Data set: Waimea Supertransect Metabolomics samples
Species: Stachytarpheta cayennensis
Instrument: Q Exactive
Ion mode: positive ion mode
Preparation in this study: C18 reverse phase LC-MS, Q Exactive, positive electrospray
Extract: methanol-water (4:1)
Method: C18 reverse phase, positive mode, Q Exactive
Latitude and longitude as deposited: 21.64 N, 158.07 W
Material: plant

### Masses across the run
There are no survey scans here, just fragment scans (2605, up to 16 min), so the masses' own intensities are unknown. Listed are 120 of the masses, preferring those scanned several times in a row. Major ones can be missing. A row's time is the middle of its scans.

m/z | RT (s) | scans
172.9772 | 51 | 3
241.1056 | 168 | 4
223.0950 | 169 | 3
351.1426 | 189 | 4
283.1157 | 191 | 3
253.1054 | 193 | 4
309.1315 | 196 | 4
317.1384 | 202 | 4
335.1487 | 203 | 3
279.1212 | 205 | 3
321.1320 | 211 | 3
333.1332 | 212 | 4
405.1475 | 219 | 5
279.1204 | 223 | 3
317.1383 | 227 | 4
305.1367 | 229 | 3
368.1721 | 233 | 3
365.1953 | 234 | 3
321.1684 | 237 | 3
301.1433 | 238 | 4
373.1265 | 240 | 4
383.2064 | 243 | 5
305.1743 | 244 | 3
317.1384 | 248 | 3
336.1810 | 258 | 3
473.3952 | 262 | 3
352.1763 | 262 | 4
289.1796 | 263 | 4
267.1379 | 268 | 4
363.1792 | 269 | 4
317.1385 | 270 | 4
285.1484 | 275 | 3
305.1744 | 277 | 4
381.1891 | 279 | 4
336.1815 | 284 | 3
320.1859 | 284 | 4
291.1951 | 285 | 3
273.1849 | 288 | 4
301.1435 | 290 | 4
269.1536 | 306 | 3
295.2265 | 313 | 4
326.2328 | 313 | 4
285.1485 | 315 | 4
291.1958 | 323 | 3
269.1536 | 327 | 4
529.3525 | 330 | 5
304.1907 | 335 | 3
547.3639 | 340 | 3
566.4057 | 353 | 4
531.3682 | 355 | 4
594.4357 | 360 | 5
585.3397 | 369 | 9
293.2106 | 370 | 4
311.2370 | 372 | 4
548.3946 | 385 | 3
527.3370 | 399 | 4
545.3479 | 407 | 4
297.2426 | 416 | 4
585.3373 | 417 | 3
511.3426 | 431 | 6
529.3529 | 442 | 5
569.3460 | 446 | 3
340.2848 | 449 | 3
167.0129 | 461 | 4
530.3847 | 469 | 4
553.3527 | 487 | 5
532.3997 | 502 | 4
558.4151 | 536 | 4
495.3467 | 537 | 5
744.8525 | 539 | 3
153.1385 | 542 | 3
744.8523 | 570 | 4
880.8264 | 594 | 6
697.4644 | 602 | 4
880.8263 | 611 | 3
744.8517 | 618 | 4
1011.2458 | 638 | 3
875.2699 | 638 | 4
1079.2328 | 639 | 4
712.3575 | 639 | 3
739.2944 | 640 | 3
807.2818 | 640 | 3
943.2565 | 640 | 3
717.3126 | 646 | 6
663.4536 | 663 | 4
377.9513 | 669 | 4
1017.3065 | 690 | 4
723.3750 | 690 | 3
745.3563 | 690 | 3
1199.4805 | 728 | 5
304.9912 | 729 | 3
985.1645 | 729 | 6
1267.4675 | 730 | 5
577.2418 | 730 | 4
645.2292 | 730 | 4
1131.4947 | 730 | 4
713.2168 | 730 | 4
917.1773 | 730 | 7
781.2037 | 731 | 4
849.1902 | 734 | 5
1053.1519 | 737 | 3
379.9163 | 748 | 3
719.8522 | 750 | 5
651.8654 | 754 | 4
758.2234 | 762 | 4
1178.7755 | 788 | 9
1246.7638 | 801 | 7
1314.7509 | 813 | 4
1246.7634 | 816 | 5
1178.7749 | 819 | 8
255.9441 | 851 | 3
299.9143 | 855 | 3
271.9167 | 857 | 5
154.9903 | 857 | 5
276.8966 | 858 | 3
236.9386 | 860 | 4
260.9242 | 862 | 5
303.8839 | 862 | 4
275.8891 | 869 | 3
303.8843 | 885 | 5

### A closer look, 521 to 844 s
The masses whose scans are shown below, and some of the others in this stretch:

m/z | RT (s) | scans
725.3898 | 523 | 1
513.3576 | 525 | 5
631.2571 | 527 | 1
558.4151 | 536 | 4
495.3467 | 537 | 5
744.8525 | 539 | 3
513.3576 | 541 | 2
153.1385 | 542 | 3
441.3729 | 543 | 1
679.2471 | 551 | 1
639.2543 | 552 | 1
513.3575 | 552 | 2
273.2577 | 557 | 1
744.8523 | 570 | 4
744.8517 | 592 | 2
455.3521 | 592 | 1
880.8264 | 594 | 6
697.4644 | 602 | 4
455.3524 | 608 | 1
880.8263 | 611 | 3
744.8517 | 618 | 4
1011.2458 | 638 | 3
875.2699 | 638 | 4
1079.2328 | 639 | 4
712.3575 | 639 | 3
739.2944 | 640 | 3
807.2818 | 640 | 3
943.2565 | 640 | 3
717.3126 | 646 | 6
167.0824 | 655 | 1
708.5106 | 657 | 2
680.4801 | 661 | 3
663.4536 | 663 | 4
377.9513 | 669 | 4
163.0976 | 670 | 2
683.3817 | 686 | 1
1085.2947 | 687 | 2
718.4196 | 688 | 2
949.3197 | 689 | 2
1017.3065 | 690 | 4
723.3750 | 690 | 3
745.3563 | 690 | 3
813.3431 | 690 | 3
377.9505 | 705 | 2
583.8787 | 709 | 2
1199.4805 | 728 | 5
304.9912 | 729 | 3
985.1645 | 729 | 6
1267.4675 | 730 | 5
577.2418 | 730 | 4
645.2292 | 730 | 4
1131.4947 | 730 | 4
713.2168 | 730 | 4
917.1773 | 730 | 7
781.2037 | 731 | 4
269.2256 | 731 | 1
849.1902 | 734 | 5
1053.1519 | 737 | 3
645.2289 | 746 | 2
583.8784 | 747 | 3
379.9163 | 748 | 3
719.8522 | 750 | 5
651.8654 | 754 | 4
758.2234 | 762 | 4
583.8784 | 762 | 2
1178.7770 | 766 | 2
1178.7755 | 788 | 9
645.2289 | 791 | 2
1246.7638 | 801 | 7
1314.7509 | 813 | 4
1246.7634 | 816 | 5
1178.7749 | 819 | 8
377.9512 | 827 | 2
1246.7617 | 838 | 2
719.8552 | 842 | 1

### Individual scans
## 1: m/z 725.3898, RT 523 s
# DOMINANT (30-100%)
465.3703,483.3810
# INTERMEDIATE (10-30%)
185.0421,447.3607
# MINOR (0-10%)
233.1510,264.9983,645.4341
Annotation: Assigned ions: 483.3810 C30H52NaO3+, 465.3703 C30H50NaO2+, 447.3607 C30H48NaO+. Best ion formula, uncertain: C36H62NaO11S+. Estimated probability 0.61.

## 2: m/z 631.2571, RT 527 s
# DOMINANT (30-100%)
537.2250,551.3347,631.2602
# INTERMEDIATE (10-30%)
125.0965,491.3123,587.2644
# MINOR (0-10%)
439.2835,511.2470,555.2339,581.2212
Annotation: Fragments with one fitting formula: 125.0965 C8H13O+. No confident formula. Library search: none.

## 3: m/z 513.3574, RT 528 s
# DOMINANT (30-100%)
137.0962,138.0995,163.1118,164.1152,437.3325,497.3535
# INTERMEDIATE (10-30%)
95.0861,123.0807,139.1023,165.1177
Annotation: Fragments: 163.1118 C11H15O+, 137.0962 C9H13O+, 123.0807 C8H11O+, 95.0861 C7H11+. Composition C32H49O5+; not identified further. Much of the strong signal is not assigned to this ion.

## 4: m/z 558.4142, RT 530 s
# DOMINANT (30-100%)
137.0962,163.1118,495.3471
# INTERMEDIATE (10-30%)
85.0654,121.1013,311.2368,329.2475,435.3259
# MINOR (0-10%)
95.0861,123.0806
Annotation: Peaks explained: 495.3471 C32H47O4+, 137.0962 C9H13O+. Likely formula C34H52O5 ([M+NH4]+, ion C34H56NO5+). Estimated probability 0.82.

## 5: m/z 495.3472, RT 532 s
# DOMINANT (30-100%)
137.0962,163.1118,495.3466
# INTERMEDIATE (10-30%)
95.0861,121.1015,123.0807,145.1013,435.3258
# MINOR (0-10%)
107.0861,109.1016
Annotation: Peaks explained: 435.3258 C30H43O2+, 163.1118 C11H15O+, 137.0962 C9H13O+, 123.0807 C8H11O+, 121.1015 C9H13+, 95.0861 C7H11+. Composition C32H47O4+; not identified further. Estimated probability 0.98.

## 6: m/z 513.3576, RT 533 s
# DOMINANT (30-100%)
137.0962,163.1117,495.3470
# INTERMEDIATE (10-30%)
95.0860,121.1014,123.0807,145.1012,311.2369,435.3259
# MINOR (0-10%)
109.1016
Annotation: Fragments: 495.3470 C32H47O4+, 435.3259 C30H43O2+, 311.2369 C22H31O+, 163.1117 C11H15O+, 137.0962 C9H13O+, 121.1014 C9H13+. Composition C32H49O5+; not identified further. Estimated probability 1.00.

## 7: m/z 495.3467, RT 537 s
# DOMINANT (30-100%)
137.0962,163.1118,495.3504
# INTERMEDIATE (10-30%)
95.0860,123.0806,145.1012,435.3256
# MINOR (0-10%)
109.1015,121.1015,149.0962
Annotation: Composition C32H47O4+; not identified further. Estimated probability 0.98.

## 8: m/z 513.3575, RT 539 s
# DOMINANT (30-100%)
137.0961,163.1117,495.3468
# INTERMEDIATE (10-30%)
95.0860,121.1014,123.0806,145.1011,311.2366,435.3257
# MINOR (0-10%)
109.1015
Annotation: Assigned ions: 495.3468 C32H47O4+, 435.3257 C30H43O2+, 163.1117 C11H15O+, 137.0961 C9H13O+, 121.1014 C9H13+, 95.0860 C7H11+. Composition C32H49O5+; not identified further. Estimated probability 1.00.

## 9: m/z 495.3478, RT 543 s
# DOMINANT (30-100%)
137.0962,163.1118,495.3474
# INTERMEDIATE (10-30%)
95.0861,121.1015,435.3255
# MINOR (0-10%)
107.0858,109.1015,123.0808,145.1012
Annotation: Assigned product ions: 435.3255 C30H43O2+, 163.1118 C11H15O+, 137.0962 C9H13O+, 121.1015 C9H13+. Composition C32H47O4+; not identified further. Estimated probability 0.98.

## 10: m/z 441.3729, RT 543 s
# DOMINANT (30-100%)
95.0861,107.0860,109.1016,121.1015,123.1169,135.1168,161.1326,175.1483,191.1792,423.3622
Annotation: Assigned product ions: 423.3622 C30H47O+, 109.1016 C8H13+, 95.0861 C7H11+. Likely formula C30H48O2 ([M+H]+, ion C30H49O2+). Estimated probability 0.79.
Structure candidates, most likely first:
- 0.14 Soyaspongenol C, CC1(C)C=CC2(C)CCC3(C)C(=CCC4C5(C)CCC(O)C(C)(CO)C5CCC43C)C2C1 as [M+H]+
- 0.08 soyasapogenol B, CC1(C)CC(O)C2(C)CCC3(C)C(=CCC4C5(C)CCC(O)C(C)(CO)C5CCC43C)C2C1 as [M+H-H2O]+
- 0.03 CC1C(=O)CCC2C1(C)CCC1C2(C)CCC2(C)C3CC(C)(CO)CCC3(CO)CCC12C as [M+H-H2O]+
- 0.75 not listed

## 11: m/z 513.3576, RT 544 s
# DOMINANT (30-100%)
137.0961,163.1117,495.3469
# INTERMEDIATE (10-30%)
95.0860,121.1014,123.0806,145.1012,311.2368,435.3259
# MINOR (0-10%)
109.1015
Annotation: Fragment formulas: 495.3469 C32H47O4+, 435.3259 C30H43O2+, 163.1117 C11H15O+, 137.0961 C9H13O+, 121.1014 C9H13+, 95.0860 C7H11+. Composition C32H49O5+; not identified further. Estimated probability 1.00.

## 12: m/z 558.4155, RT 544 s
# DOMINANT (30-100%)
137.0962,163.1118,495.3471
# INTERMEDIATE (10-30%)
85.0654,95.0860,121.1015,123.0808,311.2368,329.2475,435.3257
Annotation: Assigned ions: 495.3471 C32H47O4+, 163.1118 C11H15O+, 137.0962 C9H13O+. Composition C34H56NO5+; not identified further. Estimated probability 0.93.

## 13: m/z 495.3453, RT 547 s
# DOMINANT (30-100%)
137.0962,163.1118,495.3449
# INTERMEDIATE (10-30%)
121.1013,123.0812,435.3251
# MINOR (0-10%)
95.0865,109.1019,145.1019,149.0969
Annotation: Composition C32H47O4+; not identified further. Estimated probability 0.98.

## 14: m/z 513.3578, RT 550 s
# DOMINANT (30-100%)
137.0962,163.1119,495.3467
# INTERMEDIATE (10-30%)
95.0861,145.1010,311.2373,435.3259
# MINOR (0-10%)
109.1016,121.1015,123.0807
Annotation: Assigned ions: 495.3467 C32H47O4+, 435.3259 C30H43O2+, 163.1119 C11H15O+, 137.0962 C9H13O+. Composition C32H49O5+; not identified further. Estimated probability 1.00.

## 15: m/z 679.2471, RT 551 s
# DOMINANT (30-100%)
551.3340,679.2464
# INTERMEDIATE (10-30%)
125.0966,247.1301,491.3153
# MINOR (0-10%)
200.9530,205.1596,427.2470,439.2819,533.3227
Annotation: Fragments with one fitting formula: 125.0966 C8H13O+. No confident formula. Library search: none.

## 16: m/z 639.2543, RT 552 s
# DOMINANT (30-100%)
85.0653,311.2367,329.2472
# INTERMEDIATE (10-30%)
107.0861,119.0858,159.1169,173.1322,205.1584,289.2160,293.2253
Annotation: Fragments with one fitting formula: 173.1322 C13H17+, 159.1169 C12H15+, 119.0858 C9H11+, 107.0861 C8H11+, 85.0653 C5H9O+. Formula candidates: C36H40NaO9+, score 0.10. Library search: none.

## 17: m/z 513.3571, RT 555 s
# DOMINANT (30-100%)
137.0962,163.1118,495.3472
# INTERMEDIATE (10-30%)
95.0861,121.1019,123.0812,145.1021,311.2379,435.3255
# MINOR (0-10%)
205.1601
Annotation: Peaks explained: 495.3472 C32H47O4+, 163.1118 C11H15O+, 137.0962 C9H13O+. Composition C32H49O5+; not identified further. Estimated probability 1.00.

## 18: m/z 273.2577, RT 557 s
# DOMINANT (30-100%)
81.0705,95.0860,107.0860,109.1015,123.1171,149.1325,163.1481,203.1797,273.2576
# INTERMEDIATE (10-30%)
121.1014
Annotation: Assigned product ions: 163.1481 C12H19+, 149.1325 C11H17+. Composition C20H33+; not identified further. Estimated probability 1.00.

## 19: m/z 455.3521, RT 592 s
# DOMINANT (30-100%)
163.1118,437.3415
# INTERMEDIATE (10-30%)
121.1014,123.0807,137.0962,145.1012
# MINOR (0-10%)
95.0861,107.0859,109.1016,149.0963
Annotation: Likely formula C30H46O3 ([M+H]+, ion C30H47O3+). Estimated probability 0.80.

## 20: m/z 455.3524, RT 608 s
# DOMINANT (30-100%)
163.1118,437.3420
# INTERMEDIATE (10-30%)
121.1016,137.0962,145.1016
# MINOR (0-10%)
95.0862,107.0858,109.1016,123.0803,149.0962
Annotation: Peaks explained: 437.3420 C30H45O2+, 163.1118 C11H15O+, 137.0962 C9H13O+. Likely formula C30H46O3 ([M+H]+, ion C30H47O3+). Estimated probability 0.80.

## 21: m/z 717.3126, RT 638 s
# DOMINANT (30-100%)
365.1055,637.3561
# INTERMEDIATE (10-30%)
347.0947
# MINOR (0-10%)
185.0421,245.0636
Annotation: Precursor loses SO3 to 637.3561. Formula candidates: C32H54NaO14S+, score 0.60. The first would be C32H54O14S as [M+Na]+. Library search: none.

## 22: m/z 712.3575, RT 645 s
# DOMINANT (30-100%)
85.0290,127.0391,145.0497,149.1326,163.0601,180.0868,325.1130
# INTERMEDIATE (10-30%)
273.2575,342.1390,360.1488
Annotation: Fragments with one fitting formula: 149.1326 C11H17+, 127.0391 C6H7O3+, 85.0290 C4H5O2+. No confident formula. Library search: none.

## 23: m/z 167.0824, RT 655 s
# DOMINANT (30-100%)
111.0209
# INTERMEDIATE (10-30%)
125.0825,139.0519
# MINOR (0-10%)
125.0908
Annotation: Precursor loses C2H4 to 139.0519, C4H8 to 111.0209. Fragments with one fitting formula: 125.0825 C5H9N4+. No confident formula. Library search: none.

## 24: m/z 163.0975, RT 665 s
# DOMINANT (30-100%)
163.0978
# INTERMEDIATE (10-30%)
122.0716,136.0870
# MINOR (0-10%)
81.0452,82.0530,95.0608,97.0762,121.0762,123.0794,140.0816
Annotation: Fragments: 136.0870 C7H10N3+, 122.0716 C6H8N3+, 81.0452 C4H5N2+. Composition C8H11N4+; not identified further. Estimated probability 1.00.

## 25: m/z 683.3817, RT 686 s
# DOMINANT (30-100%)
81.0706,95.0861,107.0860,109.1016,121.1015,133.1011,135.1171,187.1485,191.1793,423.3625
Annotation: Fragments with one fitting formula: 135.1171 C10H15+, 121.1015 C9H13+, 109.1016 C8H13+, 107.0860 C8H11+, 95.0861 C7H11+. Formula candidates: C39H55O10+, score 0.13; C32H59O15+, score 0.12. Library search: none.

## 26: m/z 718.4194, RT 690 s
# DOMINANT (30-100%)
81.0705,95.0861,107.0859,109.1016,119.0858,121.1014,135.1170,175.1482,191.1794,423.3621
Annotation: Fragment formulas: 423.3621 C30H47O+, 191.1794 C14H23+, 109.1016 C8H13+. Likely formula C36H60O11S ([M+NH4]+, ion C36H64NO11S+). Estimated probability 0.78.

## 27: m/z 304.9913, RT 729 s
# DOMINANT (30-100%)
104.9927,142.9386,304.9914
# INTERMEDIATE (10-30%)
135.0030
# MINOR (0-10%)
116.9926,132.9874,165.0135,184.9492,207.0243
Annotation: Precursor loses C6H10O5 to 142.9386. Formula candidates: C7H14O7PS2+, score 0.11. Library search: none.

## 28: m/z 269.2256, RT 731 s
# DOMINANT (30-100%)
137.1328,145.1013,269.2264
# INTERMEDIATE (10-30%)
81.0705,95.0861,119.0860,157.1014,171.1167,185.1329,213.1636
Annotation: Precursor loses C4H8 to 213.1636. Best ion formula, uncertain: C20H29+. Estimated probability 0.86.

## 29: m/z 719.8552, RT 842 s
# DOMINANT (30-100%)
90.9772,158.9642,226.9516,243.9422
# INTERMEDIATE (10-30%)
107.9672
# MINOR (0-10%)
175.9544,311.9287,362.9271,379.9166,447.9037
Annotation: Probably not a sample metabolite as such: salt cluster ion, C9H9NO21Na11+. Estimated probability 0.83.

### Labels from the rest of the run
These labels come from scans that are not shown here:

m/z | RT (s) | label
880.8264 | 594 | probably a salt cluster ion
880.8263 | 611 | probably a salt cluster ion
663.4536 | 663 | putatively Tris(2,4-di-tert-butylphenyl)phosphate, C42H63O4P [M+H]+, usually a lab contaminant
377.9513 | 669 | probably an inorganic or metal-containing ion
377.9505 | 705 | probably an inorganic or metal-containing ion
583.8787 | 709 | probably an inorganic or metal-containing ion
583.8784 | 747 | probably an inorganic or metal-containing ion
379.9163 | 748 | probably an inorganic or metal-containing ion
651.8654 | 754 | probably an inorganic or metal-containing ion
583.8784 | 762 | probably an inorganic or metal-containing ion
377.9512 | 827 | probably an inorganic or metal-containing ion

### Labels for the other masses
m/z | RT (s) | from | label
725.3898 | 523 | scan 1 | tentatively C36H62NaO11S+
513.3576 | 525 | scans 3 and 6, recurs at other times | probably C32H49O5+ (the spectrum may be mixed) (perhaps background, or a peak's tail)
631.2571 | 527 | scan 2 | unassigned
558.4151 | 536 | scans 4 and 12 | probably C34H52O5 [M+NH4]+
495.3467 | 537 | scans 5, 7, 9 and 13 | C32H47O4+
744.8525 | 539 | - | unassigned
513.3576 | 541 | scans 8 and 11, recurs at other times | C32H49O5+ (perhaps background, or a peak's tail)
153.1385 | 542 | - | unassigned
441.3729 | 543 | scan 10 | probably C30H48O2 [M+H]+
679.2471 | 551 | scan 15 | unassigned
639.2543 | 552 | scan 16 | unassigned
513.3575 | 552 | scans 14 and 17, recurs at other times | C32H49O5+ (perhaps background, or a peak's tail)
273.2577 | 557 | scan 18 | C20H33+
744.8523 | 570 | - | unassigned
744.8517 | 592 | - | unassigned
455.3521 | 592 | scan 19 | probably C30H46O3 [M+H]+
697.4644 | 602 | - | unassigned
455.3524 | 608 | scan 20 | probably C30H46O3 [M+H]+
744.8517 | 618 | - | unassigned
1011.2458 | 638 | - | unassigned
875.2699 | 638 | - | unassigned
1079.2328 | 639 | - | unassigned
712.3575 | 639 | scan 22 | unassigned
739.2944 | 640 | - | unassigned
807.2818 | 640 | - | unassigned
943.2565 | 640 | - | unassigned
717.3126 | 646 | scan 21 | unassigned
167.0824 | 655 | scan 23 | unassigned
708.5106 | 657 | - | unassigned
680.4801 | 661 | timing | probably [M+NH4]+ of the molecule that gives 663.4536 (putatively Tris(2,4-di-tert-butylphenyl)phosphate), usually a lab contaminant
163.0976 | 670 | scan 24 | C8H11N4+
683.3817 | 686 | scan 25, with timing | probably [M+H-H2O]+ of the molecule that gives 718.4196 (C36H60O11S)
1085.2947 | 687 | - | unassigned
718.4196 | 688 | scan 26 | probably C36H60O11S [M+NH4]+
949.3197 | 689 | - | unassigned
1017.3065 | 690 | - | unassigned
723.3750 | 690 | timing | probably [M+Na]+ of the molecule that gives 718.4196 (C36H60O11S)
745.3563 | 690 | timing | probably [M+2Na-H]+ of the molecule that gives 718.4196 (C36H60O11S)
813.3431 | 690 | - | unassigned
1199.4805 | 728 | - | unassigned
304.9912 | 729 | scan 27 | unassigned
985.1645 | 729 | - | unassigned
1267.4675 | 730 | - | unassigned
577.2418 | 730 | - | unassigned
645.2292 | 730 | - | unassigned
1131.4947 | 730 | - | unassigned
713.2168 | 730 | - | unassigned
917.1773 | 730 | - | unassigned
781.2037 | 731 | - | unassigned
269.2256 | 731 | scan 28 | tentatively C20H29+
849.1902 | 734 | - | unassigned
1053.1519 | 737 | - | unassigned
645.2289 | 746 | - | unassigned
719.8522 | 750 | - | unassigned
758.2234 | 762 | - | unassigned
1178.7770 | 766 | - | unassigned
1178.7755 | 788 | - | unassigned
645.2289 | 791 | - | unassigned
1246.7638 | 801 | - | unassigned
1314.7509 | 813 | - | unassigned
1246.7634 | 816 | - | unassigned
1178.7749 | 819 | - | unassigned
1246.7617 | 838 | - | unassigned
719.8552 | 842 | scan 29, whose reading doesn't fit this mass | unassigned

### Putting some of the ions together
- At 663 s, 2 masses probably come from one molecule, putatively Tris(2,4-di-tert-butylphenyl)phosphate (C42H63O4P), usually a lab contaminant: 663.4536 [M+H]+ and 680.4801 [M+NH4]+.
- At 688 s, 4 masses probably come from one molecule, C36H60O11S: 718.4196 [M+NH4]+, 723.3750 [M+Na]+, 683.3817 [M+H-H2O]+ and 745.3563 [M+2Na-H]+.